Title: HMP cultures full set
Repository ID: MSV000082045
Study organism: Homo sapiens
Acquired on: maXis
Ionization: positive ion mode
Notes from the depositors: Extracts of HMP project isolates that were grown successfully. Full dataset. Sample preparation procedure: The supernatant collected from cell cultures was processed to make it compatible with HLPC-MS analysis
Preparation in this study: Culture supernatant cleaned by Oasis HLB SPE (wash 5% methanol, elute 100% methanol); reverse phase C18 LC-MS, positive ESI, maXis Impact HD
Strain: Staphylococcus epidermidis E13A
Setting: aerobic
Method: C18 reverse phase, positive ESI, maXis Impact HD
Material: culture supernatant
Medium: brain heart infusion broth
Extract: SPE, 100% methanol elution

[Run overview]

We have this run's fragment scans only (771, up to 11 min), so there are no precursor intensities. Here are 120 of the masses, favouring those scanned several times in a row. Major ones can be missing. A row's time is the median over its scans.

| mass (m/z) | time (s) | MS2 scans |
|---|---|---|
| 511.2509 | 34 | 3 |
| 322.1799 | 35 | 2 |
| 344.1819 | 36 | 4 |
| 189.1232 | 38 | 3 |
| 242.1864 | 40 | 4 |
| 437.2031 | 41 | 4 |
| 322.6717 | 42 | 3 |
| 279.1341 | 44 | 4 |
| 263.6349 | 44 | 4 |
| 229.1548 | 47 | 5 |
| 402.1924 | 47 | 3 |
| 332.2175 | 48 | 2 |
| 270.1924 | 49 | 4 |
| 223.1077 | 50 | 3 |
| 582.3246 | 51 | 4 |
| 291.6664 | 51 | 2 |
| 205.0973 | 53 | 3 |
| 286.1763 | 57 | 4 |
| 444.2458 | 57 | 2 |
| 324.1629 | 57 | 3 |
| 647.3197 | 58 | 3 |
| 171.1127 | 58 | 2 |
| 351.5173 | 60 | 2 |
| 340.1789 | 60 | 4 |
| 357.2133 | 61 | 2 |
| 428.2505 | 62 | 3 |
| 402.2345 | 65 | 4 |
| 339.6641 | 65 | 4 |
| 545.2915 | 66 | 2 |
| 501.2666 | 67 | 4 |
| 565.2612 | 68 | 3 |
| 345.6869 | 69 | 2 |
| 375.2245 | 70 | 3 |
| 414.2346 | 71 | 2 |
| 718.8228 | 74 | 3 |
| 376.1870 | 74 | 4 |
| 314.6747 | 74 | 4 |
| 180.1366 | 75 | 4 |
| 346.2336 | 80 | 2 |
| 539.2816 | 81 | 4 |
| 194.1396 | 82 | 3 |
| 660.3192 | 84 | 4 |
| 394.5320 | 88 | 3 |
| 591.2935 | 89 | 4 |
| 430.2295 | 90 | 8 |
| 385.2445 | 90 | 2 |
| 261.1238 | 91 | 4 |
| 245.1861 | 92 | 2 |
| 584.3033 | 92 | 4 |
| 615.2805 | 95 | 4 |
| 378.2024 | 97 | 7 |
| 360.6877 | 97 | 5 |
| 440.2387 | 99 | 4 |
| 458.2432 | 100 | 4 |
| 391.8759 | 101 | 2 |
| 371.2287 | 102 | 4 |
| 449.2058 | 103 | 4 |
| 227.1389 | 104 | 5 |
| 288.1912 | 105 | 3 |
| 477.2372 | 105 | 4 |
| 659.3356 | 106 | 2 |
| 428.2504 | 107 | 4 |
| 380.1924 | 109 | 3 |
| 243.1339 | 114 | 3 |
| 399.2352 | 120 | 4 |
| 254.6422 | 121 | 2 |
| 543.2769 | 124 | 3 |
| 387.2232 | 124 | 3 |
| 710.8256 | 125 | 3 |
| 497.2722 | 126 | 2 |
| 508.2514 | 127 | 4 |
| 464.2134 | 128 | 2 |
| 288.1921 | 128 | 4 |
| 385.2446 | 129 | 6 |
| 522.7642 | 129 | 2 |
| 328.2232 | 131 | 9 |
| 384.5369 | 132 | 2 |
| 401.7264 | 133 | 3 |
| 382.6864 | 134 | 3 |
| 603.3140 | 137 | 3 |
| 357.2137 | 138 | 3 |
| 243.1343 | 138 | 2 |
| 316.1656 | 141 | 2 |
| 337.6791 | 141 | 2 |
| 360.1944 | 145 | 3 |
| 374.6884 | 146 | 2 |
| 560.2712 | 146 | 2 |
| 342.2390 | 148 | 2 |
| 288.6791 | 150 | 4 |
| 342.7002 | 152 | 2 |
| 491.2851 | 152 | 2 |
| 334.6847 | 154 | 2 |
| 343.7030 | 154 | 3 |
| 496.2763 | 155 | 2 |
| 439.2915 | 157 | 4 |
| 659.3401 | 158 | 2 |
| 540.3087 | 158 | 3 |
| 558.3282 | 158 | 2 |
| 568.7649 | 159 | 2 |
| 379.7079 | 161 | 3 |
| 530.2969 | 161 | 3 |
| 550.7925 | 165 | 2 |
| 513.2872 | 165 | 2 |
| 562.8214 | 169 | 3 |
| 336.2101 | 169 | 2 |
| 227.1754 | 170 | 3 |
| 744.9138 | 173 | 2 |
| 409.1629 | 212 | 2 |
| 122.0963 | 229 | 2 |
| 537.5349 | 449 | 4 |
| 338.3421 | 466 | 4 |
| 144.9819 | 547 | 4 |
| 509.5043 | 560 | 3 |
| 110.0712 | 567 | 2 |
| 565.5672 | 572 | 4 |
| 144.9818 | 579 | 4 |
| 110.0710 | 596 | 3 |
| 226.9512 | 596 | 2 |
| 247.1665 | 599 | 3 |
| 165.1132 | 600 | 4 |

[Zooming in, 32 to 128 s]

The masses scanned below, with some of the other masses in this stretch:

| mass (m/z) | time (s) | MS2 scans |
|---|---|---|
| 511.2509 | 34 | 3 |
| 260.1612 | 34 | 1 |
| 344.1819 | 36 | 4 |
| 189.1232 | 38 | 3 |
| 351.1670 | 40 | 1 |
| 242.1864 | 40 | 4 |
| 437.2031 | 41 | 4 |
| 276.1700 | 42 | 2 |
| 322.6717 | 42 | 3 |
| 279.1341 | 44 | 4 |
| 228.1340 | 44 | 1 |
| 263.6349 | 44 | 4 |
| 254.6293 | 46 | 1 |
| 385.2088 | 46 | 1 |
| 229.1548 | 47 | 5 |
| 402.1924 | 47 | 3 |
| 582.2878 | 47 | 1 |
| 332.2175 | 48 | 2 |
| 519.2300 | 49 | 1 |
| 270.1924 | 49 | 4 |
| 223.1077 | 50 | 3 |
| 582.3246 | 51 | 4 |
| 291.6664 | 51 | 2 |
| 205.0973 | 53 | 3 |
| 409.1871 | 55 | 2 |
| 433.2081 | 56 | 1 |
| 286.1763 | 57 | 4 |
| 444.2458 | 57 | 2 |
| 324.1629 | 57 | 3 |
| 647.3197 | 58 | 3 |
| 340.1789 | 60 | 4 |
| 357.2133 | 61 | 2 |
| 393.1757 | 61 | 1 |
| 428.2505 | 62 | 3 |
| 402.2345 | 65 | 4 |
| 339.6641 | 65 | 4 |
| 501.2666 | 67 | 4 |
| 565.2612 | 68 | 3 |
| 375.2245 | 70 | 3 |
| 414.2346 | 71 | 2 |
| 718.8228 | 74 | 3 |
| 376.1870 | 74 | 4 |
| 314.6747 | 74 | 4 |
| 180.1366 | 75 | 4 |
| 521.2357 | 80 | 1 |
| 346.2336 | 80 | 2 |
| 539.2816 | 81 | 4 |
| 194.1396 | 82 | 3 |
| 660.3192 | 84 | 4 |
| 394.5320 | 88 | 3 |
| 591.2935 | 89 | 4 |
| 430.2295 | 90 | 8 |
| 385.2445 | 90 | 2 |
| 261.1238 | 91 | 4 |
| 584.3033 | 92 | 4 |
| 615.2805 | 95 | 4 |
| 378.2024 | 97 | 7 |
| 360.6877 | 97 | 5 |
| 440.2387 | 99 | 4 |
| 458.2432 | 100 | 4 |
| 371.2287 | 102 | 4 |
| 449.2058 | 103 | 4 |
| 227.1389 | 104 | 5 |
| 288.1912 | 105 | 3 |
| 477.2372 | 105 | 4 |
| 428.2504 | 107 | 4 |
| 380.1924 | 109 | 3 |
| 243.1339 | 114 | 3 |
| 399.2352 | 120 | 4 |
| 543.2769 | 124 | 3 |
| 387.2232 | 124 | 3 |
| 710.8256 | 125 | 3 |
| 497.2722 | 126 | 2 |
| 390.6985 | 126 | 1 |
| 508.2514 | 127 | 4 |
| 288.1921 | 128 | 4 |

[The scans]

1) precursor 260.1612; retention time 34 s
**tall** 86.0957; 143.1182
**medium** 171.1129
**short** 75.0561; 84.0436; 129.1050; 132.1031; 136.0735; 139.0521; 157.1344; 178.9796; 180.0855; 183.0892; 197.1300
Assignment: Ion C11H22N3O4+, likely [M+H]+ of C11H21N3O4; structure open.
Structure candidates for C11H21N3O4 [M+H]+, most likely first:
Gly-Ile-Ala, CCC(C)C(NC(=O)CN)C(=O)NC(C)C(=O)O: 0.22
Gly-Leu-Ala, CC(C)CC(NC(=O)CN)C(=O)NC(C)C(=O)O: 0.06
Gly-Ala-Ile, CCC(C)C(NC(=O)C(C)NC(=O)CN)C(=O)O: 0.05
none of these: 0.67
Peaks:
86.0957 = C5H12N+
143.1182 = C7H15N2O+
171.1129 = C8H15N2O2+ loss of C3H7NO2

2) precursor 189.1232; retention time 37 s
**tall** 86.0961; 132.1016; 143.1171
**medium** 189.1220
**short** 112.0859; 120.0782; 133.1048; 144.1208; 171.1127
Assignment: Ion C8H17N2O3+, likely [M+H]+ of C8H16N2O3; structure open. Likely class: Carboxylic acids and derivatives.
Structure candidates for C8H16N2O3 [M+H]+, most likely first:
Gly-Ile, CCC(C)C(NC(=O)CN)C(=O)O: 0.15
Gly-Leu, CC(C)CC(NC(=O)CN)C(=O)O: 0.12
none of these: 0.73
Peaks:
86.0961 = C5H12N+
132.1016 = C6H14NO2+ loss of C2H3NO
143.1171 = C7H15N2O+ loss of CH2O2
189.1220 = precursor

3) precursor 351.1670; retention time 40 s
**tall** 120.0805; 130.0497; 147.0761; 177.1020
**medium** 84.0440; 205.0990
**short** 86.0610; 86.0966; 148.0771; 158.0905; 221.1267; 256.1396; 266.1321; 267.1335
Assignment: Likely Gly-Phe-Gln, NCC(=O)NC(Cc1ccccc1)C(=O)NC(CCC(N)=O)C(=O)O or a close isomer (C16H22N4O5, [M+H]+). Likely class: Carboxylic acids and derivatives.
Peaks:
84.0440 = C4H6NO+
86.0610 = C4H8NO+
86.0966 = C5H12N+
120.0805 = C8H10N+
130.0497 = C5H8NO3+
147.0761 = C5H11N2O3+
177.1020 = C10H13N2O+
221.1267 = C12H17N2O2+
267.1335 = C13H19N2O4+ loss of C3H4N2O

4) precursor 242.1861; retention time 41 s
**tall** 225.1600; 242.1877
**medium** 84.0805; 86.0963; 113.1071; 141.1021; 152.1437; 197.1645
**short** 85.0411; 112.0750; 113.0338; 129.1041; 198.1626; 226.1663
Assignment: Ion C12H24N3O2+, likely [M+H]+ of C12H23N3O2; structure open.
Structure candidates for C12H23N3O2 [M+H]+, most likely first:
3-(4-aminobutyl)-6-(2-methylpropyl)piperazine-2,5-dione, CC(C)CC1NC(=O)C(CCCCN)NC1=O: 0.40
3-(4-aminobutyl)-6-[(2S)-butan-2-yl]piperazine-2,5-dione, CCC(C)C1NC(=O)C(CCCCN)NC1=O (in silico): 0.10
none of these: 0.50
Peaks:
84.0805 = C5H10N+
86.0963 = C5H12N+
112.0750 = C6H10NO+
113.1071 = C6H13N2+
141.1021 = C7H13N2O+
152.1437 = C10H18N+ loss of C2H6N2O2
197.1645 = C11H21N2O+ loss of CH3NO
225.1600 = C12H21N2O2+ loss of NH3
242.1877 = precursor

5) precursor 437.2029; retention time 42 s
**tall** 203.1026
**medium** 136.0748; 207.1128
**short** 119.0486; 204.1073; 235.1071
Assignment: Ion C20H29N4O7+, likely [M+H]+ of C20H28N4O7; structure open. Likely class: Polypeptides.
Structure candidates for C20H28N4O7 [M+H]+, most likely first:
CC(N)C(=O)NC(Cc1ccc(O)cc1)C(=O)N1CCCC1C(=O)NC(CO)C(=O)O (in silico): 0.21
none of these: 0.79
Peaks:
136.0748 = C8H10NO+
203.1026 = C8H15N2O4+
207.1128 = C11H15N2O2+
235.1071 = C12H15N2O3+

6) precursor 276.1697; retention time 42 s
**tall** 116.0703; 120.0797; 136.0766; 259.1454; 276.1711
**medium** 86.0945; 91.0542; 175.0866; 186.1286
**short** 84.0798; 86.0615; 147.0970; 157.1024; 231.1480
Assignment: Composition C15H22N3O2+; not identified further. Likely class: Carboxylic acids and derivatives.
Structure candidates for C15H21N3O2 [M+H]+, most likely first:
3-(4-aminobutyl)-6-benzylpiperazine-2,5-dione, NCCCCC1NC(=O)C(Cc2ccccc2)NC1=O: 0.22
CC(C)C1(C)N=C(C(N)Cc2ccc(O)cc2)NC1=O: 0.06
none of these: 0.72
Peaks:
84.0798 = C5H10N+
91.0542 = C7H7+
116.0703 = C5H10NO2+
120.0797 = C8H10N+
175.0866 = C10H11N2O+
186.1286 = C13H16N+ loss of C2H6N2O2
231.1480 = C14H19N2O+ loss of CH3NO
276.1711 = precursor

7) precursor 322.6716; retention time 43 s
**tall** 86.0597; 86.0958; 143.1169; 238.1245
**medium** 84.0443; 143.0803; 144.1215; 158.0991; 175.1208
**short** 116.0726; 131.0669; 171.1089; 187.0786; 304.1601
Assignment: Low-mass fragments fit 86.0958 C5H12N+, 86.0597 C4H8NO+, 84.0443 C4H6NO+. Commonly read as 86.0958 (leucine or isoleucine immonium), though other structures fit.

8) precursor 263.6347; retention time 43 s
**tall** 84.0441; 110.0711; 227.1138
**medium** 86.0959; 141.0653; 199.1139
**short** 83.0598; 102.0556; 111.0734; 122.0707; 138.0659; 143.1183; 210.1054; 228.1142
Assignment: No confident match or formula.

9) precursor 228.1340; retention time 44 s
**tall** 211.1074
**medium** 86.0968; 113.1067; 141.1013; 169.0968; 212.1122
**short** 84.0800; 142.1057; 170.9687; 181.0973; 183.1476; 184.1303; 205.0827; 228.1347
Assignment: Ion C10H18N3O3+, likely [M+H]+ of C10H17N3O3; structure open. Likely class: Carboxylic acids and derivatives.
Structure candidates for C10H17N3O3 [M+H]+, most likely first:
Cordycedipeptide A, CCC(C)C1NC(=O)C(CC(N)=O)NC1=O: 0.39
CC(C)CC1NC(=O)C(CC(N)=O)NC1=O: 0.20
none of these: 0.41
Peaks:
84.0800 = C5H10N+
86.0968 = C5H12N+
113.1067 = C6H13N2+
141.1013 = C7H13N2O+ loss of C3H5NO2
169.0968 = C8H13N2O2+ loss of C2H5NO
181.0973 = C9H13N2O2+ loss of CH5NO
211.1074 = C10H15N2O3+ loss of NH3
228.1347 = precursor

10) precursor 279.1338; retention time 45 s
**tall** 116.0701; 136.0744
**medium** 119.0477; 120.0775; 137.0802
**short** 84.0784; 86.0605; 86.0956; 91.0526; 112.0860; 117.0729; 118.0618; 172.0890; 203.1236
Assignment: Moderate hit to tyrosyl-proline, N1(C(=O)C(N)Cc2ccc(O)cc2)CCCC1C(=O)O; C14H18N2O4 as [M+H]+. The formula is firmer than the structure. (Organic acids and derivatives / Carboxylic acids and derivatives).
Peaks:
86.0956 = C5H12N+
116.0701 = C5H10NO2+
119.0477 = C8H7O+
136.0744 = C8H10NO+

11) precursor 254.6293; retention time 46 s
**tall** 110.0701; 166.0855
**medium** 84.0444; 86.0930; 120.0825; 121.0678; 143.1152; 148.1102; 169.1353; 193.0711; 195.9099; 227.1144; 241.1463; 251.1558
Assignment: Unknown.

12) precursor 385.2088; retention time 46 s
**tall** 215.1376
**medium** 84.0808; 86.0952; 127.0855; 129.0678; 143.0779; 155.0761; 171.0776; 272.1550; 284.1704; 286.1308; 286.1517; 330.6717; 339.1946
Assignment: Low-mass fragments fit 86.0952 C5H12N+, 84.0808 C5H10N+. Commonly read as 86.0952 (leucine or isoleucine immonium), 84.0808 (lysine or pipecolate immonium), though other structures fit.

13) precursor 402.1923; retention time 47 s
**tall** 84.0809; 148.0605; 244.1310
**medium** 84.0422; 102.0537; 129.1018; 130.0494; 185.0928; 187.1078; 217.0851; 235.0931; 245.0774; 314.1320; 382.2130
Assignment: Low-mass fragments fit 130.0494 C5H8NO3+, 102.0537 C4H8NO2+, 84.0809 C5H10N+. Commonly read as 84.0809 (lysine or pipecolate immonium), though other structures fit.

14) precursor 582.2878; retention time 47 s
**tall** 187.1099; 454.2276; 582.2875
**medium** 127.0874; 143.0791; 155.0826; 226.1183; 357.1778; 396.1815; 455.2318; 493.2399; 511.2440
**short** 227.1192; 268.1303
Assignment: Ion C25H40N7O9+, likely [M+H]+ of C25H39N7O9; structure open.
Structure candidates for C25H39N7O9 [M+H]+, most likely first:
CC(N)C(=O)NCC(=O)N1CCCC1C(=O)N1CC(O)CC1C(=O)NCC(=O)N1CCCC1C(=O)NC(C)C(=O)O (in silico): 0.16
none of these: 0.84
Peaks:
127.0874 = C6H11N2O+
226.1183 = C10H16N3O3+
493.2399 = C22H33N6O7+ loss of C3H7NO2
582.2875 = precursor

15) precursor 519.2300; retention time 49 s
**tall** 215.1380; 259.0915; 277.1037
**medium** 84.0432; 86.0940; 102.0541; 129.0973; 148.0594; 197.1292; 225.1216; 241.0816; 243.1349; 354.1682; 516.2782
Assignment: Ion C21H35N4O11+, likely [M+H]+ of C21H34N4O11; structure open. Likely class: Polypeptides.
Structure candidates for C21H34N4O11 [M+H]+, most likely first:
CC(C)CC(NC(=O)C(N)CCC(=O)O)C(=O)NC(CCC(=O)O)C(=O)NC(CCC(=O)O)C(=O)O (in silico): 0.15
none of these: 0.85
Peaks:
84.0432 = C4H6NO+
102.0541 = C4H8NO2+
148.0594 = C5H10NO4+
197.1292 = C10H17N2O2+
215.1380 = C10H19N2O3+
225.1216 = C11H17N2O3+
241.0816 = C10H13N2O5+
243.1349 = C11H19N2O4+
259.0915 = C10H15N2O6+
277.1037 = C10H17N2O7+

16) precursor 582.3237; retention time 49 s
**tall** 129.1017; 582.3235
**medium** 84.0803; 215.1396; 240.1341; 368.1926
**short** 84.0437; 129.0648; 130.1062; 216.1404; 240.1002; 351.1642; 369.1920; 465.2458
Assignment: Ion C26H44N7O8+, likely [M+H]+ of C26H43N7O8; structure open. Likely class: Polypeptides.
Peaks:
84.0437 = C4H6NO+
84.0803 = C5H10N+
129.0648 = C5H9N2O2+
129.1017 = C6H13N2O+
215.1396 = C10H19N2O3+
240.1341 = C11H18N3O3+
351.1642 = C16H23N4O5+
368.1926 = C16H26N5O5+
582.3235 = precursor

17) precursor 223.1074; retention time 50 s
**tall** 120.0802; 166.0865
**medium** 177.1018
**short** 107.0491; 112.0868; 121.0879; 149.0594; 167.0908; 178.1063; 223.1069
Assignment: Neutral formula C11H14N2O3 ([M+H]+); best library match Glycyl-L-phenylalanine, SMILES NCC(=O)NC(Cc1ccccc1)C(=O)O. (Carboxylic acids and derivatives).
Peaks:
120.0802 = C8H10N+ phenylalanine immonium
149.0594 = C9H9O2+ loss of C2H6N2O
166.0865 = C9H12NO2+ loss of C2H3NO
177.1018 = C10H13N2O+ loss of CH2O2
223.1069 = precursor

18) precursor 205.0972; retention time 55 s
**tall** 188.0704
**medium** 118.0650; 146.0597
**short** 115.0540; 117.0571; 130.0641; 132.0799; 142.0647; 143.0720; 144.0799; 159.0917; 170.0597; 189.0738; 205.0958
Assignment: Tryptophan, C11H12N2O2, [M+H]+, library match (level 2). SMILES c1(CC(N)C(=O)O)c[nH]c2ccccc12 The isomer O=C(O)CNCc1c[nH]c2ccccc12 fits about as well. (Organoheterocyclic compounds / Indoles and derivatives).
Peaks:
115.0540 = C9H7+ loss of C2H6N2O2
118.0650 = C8H8N+ loss of C3H5NO2
130.0641 = C9H8N+ loss of C2H5NO2
132.0799 = C9H10N+ loss of C2H3NO2
142.0647 = C10H8N+ loss of CH5NO2
144.0799 = C10H10N+ loss of CH3NO2
146.0597 = C9H8NO+ loss of C2H5NO
159.0917 = C10H11N2+ loss of CH2O2
170.0597 = C11H8NO+ loss of H2O + NH3
188.0704 = C11H10NO2+ loss of NH3
205.0958 = precursor

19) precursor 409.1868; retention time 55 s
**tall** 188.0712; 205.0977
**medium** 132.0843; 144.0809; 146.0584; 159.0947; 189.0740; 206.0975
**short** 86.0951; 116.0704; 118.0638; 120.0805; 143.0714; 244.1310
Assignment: Appears at about the same time as scan 18, and the two masses fit one molecule, C11H12N2O2, as [M+H]+ there and [2M+H]+ here. That would make the ion C22H25N4O4+.
Peaks:
86.0951 = C5H12N+
116.0704 = C5H10NO2+
118.0638 = C8H8N+
144.0809 = C10H10N+
188.0712 = C11H10NO2+
205.0977 = C11H13N2O2+

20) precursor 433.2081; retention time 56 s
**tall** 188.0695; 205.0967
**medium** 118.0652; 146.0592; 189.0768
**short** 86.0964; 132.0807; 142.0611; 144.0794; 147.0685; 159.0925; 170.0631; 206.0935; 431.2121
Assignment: Ion C21H29N4O6+, likely [M+H]+ of C21H28N4O6; structure open.
Peaks:
86.0964 = C5H12N+
118.0652 = C8H8N+
132.0807 = C9H10N+
142.0611 = C5H8N3O2+
144.0794 = C10H10N+
146.0592 = C9H8NO+
188.0695 = C11H10NO2+
189.0768 = C9H9N4O+
205.0967 = C11H13N2O2+

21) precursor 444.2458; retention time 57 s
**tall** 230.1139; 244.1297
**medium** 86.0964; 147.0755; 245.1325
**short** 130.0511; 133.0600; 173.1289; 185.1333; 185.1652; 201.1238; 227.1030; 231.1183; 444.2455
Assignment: Ion C19H34N5O7+, likely [M+H]+ of C19H33N5O7; structure open.
Structure candidates for C19H33N5O7 [M+H]+, most likely first:
CCC(C)C(NC(=O)C(N)CO)C(=O)N1CCCC1C(=O)NC(CCC(N)=O)C(=O)O (in silico): 0.09
CC(C)CC(NC(=O)C(N)CO)C(=O)N1CCCC1C(=O)NC(CCC(N)=O)C(=O)O (in silico): 0.06
none of these: 0.85
Peaks:
86.0964 = C5H12N+
147.0755 = C5H11N2O3+
173.1289 = C8H17N2O2+
230.1139 = C9H16N3O4+
444.2455 = precursor

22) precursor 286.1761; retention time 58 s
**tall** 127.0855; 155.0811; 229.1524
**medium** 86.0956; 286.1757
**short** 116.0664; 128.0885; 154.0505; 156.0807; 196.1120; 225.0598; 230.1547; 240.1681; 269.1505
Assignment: Ion C13H24N3O4+, likely [M+H]+ of C13H23N3O4; structure open. Likely class: Polypeptides.
Structure candidates for C13H23N3O4 [M+H]+, most likely first:
Gly-Pro-Leu, CC(C)CC(NC(=O)C1CCCN1C(=O)CN)C(=O)O: 0.23
Gly-Pro-Ile, CCC(C)C(NC(=O)C1CCCN1C(=O)CN)C(=O)O: 0.19
none of these: 0.58
Peaks:
86.0956 = C5H12N+
127.0855 = C6H11N2O+
155.0811 = C7H11N2O2+
156.0807 = C11H10N+
229.1524 = C11H21N2O3+ loss of C2H3NO
240.1681 = C12H22N3O2+ loss of CH2O2
269.1505 = C13H21N2O4+ loss of NH3
286.1757 = precursor

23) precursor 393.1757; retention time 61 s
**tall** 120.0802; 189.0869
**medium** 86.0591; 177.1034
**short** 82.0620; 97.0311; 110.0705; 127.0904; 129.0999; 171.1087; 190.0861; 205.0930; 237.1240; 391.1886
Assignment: Ion C18H25N4O6+, likely [M+H]+ of C18H24N4O6; structure open. Likely class: Carboxylic acids and derivatives.
Structure candidates for C18H24N4O6 [M+H]+, most likely first:
NC(Cc1ccccc1)C(=O)NCC(=O)N1CC(O)CC1C(=O)NCC(=O)O (in silico): 0.19
NCC(=O)NC(Cc1ccccc1)C(=O)N1CC(O)CC1C(=O)NCC(=O)O (in silico): 0.03
none of these: 0.78
Peaks:
86.0591 = C4H8NO+
110.0705 = C5H8N3+
120.0802 = C8H10N+
189.0869 = C7H13N2O4+
190.0861 = C11H12NO2+

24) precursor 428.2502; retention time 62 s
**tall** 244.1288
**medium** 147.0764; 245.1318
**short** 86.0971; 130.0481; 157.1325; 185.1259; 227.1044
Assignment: Ion C19H34N5O6+, likely [M+H]+ of C19H33N5O6; structure open. Likely class: Polypeptides.
Structure candidates for C19H33N5O6 [M+H]+, most likely first:
CCC(C)C(NC(=O)C(C)N)C(=O)N1CCCC1C(=O)NC(CCC(N)=O)C(=O)O (in silico): 0.14
CC(C)CC(NC(=O)C(C)N)C(=O)N1CCCC1C(=O)NC(CCC(N)=O)C(=O)O (in silico): 0.09
none of these: 0.77
Peaks:
86.0971 = C5H12N+
147.0764 = C5H11N2O3+
157.1325 = C8H17N2O+
244.1288 = C10H18N3O4+

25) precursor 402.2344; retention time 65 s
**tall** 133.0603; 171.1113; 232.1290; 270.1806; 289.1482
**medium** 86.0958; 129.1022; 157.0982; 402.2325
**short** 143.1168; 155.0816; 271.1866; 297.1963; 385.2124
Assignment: Ion C17H32N5O6+, likely [M+H]+ of C17H31N5O6; structure open. Likely class: Polypeptides.
Structure candidates for C17H31N5O6 [M+H]+, most likely first:
CCC(C)C(N)C(=O)NCC(=O)NC(C(=O)NC(CC(N)=O)C(=O)O)C(C)C (in silico): 0.07
CC(C)CC(N)C(=O)NCC(=O)NC(C(=O)NC(CC(N)=O)C(=O)O)C(C)C (in silico): 0.05
none of these: 0.88
Peaks:
86.0958 = C5H12N+
129.1022 = C6H13N2O+
133.0603 = C4H9N2O3+
143.1168 = C7H15N2O+
155.0816 = C7H11N2O2+
232.1290 = C9H18N3O4+
270.1806 = C13H24N3O3+
289.1482 = C11H21N4O5+
402.2325 = precursor

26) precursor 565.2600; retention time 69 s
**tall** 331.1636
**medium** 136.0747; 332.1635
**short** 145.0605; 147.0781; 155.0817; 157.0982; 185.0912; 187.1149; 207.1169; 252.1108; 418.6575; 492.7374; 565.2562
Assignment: Ion C25H37N6O9+, likely [M+H]+ of C25H36N6O9; structure open. Likely class: Polypeptides.
Structure candidates for C25H36N6O9 [M+H]+, most likely first:
CC(N)C(=O)NC(Cc1ccc(O)cc1)C(=O)N1CCCC1C(=O)NC(CO)C(=O)NCC(=O)NC(C)C(=O)O (in silico): 0.10
CC(NC(=O)CNC(=O)C(CO)NC(=O)C1CCCN1C(=O)C(C)NC(=O)C(N)Cc1ccc(O)cc1)C(=O)O (in silico): 0.03
none of these: 0.87
Peaks:
136.0747 = C8H10NO+
145.0605 = C5H9N2O3+
155.0817 = C7H11N2O2+
185.0912 = C8H13N2O3+
207.1169 = C16H15+
331.1636 = C18H23N2O4+
565.2562 = precursor

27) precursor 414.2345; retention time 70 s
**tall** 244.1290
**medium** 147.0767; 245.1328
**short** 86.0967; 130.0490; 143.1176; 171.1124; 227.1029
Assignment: Ion C18H32N5O6+, likely [M+H]+ of C18H31N5O6; structure open. Likely class: Polypeptides.
Structure candidates for C18H31N5O6 [M+H]+, most likely first:
CCC(C)C(NC(=O)CN)C(=O)N1CCCC1C(=O)NC(CCC(N)=O)C(=O)O (in silico): 0.11
CC(C)CC(NC(=O)CN)C(=O)N1CCCC1C(=O)NC(CCC(N)=O)C(=O)O (in silico): 0.05
none of these: 0.84
Peaks:
143.1176 = C7H15N2O+
147.0767 = C5H11N2O3+
244.1290 = C10H18N3O4+

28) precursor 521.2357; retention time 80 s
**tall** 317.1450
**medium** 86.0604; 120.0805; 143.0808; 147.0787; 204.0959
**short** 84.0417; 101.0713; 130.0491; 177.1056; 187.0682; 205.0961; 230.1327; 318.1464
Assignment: Ion C23H33N6O8+, likely [M+H]+ of C23H32N6O8; structure open.
Structure candidates for C23H32N6O8 [M+H]+, most likely first:
NCC(=O)NC(Cc1ccccc1)C(=O)N1CC(O)CC1C(=O)NCC(=O)NC(CCC(N)=O)C(=O)O (in silico): 0.21
none of these: 0.79
Peaks:
86.0604 = C4H8NO+
101.0713 = C4H9N2O+
120.0805 = C8H10N+
130.0491 = C5H8NO3+
143.0808 = C6H11N2O2+
147.0787 = C8H9N3+•
205.0961 = C11H13N2O2+
317.1450 = C12H21N4O6+

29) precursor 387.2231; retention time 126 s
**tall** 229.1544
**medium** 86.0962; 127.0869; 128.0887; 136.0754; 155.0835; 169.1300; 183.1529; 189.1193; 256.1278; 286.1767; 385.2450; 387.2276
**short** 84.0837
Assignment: Tentative composition C17H31N4O6+.
Peaks:
86.0962 = C5H12N+
127.0869 = C6H11N2O+
136.0754 = C8H10NO+
229.1544 = C11H21N2O3+
256.1278 = C11H18N3O4+

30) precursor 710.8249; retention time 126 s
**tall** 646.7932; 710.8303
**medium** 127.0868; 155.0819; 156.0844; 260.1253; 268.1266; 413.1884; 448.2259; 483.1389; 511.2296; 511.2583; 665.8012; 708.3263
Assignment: Mass differences fit CH3NO to 665.8012. Low-mass fragments fit 127.0868 C6H11N2O+.

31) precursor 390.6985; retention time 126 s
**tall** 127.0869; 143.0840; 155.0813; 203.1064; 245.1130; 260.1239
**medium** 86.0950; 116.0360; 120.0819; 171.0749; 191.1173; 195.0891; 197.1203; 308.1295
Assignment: Low-mass fragments fit 127.0869 C6H11N2O+, 86.0950 C5H12N+. Commonly read as 86.0950 (leucine or isoleucine immonium), though other structures fit.

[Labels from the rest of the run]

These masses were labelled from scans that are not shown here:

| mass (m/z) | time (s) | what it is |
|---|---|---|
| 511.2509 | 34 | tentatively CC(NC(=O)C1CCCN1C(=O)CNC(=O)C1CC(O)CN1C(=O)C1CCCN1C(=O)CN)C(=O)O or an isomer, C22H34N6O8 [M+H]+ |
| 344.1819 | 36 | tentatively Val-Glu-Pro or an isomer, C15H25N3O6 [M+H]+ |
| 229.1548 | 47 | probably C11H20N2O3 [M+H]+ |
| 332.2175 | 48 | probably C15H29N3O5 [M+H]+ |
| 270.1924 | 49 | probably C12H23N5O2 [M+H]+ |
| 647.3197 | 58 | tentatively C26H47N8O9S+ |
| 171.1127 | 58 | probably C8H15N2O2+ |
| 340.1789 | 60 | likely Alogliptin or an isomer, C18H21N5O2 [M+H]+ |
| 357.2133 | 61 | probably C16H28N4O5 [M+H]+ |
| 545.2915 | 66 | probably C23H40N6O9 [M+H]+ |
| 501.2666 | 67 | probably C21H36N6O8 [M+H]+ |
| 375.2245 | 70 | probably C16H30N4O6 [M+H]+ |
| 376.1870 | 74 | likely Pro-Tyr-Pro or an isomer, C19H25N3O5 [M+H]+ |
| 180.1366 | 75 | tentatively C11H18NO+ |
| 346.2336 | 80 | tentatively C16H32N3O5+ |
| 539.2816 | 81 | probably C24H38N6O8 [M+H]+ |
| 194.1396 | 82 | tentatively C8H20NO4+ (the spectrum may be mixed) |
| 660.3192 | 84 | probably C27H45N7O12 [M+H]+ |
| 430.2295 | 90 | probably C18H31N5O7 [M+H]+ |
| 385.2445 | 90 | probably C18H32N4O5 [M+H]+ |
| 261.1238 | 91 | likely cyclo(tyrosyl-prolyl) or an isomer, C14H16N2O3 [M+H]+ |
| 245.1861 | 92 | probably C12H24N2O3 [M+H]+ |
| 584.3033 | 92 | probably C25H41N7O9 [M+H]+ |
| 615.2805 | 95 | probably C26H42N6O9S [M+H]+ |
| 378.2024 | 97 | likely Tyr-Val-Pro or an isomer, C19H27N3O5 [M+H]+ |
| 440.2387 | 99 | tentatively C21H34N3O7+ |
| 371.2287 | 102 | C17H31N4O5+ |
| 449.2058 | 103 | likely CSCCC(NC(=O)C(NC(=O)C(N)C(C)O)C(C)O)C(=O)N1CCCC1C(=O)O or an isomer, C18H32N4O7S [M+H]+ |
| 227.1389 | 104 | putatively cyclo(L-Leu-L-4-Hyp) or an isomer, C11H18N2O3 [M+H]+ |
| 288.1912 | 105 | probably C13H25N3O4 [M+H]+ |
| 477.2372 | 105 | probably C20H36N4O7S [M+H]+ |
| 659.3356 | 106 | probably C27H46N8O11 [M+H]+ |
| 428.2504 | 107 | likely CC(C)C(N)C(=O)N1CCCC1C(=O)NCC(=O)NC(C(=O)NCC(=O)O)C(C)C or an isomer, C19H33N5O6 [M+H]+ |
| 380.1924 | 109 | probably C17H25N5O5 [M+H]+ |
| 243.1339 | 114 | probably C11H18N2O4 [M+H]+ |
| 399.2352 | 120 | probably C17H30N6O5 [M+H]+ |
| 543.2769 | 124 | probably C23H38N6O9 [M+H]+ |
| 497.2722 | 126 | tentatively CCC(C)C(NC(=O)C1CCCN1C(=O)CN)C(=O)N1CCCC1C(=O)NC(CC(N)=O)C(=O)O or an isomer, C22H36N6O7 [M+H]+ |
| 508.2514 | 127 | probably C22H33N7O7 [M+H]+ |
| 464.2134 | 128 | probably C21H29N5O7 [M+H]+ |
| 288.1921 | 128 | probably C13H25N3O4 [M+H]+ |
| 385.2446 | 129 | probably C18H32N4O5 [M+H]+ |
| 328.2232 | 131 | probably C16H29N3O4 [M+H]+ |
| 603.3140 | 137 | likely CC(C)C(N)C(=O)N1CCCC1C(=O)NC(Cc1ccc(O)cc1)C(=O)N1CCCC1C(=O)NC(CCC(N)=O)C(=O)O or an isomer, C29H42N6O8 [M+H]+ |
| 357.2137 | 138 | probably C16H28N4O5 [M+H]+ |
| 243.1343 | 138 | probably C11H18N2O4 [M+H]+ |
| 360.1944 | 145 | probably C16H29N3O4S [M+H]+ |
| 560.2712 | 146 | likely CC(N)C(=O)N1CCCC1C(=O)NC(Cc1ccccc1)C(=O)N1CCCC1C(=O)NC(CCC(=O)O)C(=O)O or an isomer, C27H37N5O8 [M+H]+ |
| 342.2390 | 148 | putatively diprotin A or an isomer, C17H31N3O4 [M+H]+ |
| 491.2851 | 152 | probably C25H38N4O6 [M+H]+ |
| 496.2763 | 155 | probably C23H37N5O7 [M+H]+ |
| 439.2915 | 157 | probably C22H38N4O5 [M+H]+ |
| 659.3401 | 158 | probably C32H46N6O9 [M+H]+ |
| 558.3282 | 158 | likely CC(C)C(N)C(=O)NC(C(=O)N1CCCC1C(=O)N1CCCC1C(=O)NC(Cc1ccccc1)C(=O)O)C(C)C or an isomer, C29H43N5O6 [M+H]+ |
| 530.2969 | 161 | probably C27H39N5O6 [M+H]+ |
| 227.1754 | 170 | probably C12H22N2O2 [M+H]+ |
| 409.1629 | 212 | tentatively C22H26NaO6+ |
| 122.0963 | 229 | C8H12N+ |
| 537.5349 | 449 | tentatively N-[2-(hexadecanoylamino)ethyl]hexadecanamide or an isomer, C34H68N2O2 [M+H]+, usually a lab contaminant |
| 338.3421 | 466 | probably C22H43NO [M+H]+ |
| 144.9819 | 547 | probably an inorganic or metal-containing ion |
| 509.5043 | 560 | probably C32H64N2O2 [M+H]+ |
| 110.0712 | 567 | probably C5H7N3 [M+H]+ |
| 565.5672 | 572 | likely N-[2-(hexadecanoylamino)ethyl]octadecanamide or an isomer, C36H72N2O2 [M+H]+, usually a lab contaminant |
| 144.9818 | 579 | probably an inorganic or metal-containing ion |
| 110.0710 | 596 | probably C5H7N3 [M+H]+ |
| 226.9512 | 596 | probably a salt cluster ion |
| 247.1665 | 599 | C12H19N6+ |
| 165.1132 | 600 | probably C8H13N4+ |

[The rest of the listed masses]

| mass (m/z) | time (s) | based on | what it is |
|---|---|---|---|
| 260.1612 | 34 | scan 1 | probably C11H21N3O4 [M+H]+ |
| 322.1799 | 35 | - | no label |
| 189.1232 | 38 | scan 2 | probably C8H16N2O3 [M+H]+ |
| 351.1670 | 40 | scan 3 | likely Gly-Phe-Gln or an isomer, C16H22N4O5 [M+H]+ |
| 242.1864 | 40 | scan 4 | probably C12H23N3O2 [M+H]+ |
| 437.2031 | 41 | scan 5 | probably C20H28N4O7 [M+H]+ |
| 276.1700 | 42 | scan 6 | C15H22N3O2+ |
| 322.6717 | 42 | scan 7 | no label |
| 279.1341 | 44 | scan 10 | tentatively tyrosyl-proline or an isomer, C14H18N2O4 [M+H]+ |
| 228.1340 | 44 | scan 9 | probably C10H17N3O3 [M+H]+ |
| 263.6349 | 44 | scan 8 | no label |
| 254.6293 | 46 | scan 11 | no label |
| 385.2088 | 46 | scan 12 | no label |
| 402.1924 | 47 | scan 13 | no label |
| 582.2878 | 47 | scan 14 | probably C25H39N7O9 [M+H]+ |
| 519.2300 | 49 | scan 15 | probably C21H34N4O11 [M+H]+ |
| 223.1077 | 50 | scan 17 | putatively Glycyl-L-phenylalanine, C11H14N2O3 [M+H]+ |
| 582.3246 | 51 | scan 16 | probably C26H43N7O8 [M+H]+ |
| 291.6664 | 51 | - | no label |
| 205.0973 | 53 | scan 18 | putatively Tryptophan or an isomer, C11H12N2O2 [M+H]+ |
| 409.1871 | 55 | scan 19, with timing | probably [2M+H]+ of the molecule that gives 205.0973 (putatively Tryptophan or an isomer) |
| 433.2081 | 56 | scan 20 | probably C21H28N4O6 [M+H]+ |
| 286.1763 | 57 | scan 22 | probably C13H23N3O4 [M+H]+ |
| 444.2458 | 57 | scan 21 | probably C19H33N5O7 [M+H]+ |
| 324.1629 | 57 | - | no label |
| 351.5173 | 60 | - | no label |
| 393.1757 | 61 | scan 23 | probably C18H24N4O6 [M+H]+ |
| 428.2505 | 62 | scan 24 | probably C19H33N5O6 [M+H]+ |
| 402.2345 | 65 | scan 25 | probably C17H31N5O6 [M+H]+ |
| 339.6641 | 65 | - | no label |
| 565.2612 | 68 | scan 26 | probably C25H36N6O9 [M+H]+ |
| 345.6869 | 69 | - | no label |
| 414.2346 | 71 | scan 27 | probably C18H31N5O6 [M+H]+ |
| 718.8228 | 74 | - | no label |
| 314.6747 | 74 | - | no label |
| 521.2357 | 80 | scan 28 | probably C23H32N6O8 [M+H]+ |
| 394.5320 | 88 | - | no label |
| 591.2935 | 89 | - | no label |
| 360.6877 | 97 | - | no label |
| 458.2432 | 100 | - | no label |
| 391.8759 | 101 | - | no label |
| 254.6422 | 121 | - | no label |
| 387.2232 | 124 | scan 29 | tentatively C17H31N4O6+ |
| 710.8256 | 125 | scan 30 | no label |
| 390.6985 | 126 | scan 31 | no label |
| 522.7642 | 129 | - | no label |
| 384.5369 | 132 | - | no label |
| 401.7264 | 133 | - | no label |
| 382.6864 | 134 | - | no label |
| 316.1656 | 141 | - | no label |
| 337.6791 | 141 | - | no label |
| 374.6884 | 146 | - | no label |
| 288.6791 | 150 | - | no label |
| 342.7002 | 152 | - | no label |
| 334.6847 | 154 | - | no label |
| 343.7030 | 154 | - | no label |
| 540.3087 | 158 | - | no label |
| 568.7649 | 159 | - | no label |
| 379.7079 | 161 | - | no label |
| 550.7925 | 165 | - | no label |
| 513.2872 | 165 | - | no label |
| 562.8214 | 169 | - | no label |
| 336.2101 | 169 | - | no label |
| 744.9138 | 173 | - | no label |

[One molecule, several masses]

- At 53 s, 2 masses probably come from one molecule, putatively Tryptophan or an isomer (C11H12N2O2): 205.0973 [M+H]+ and 409.1871 [2M+H]+.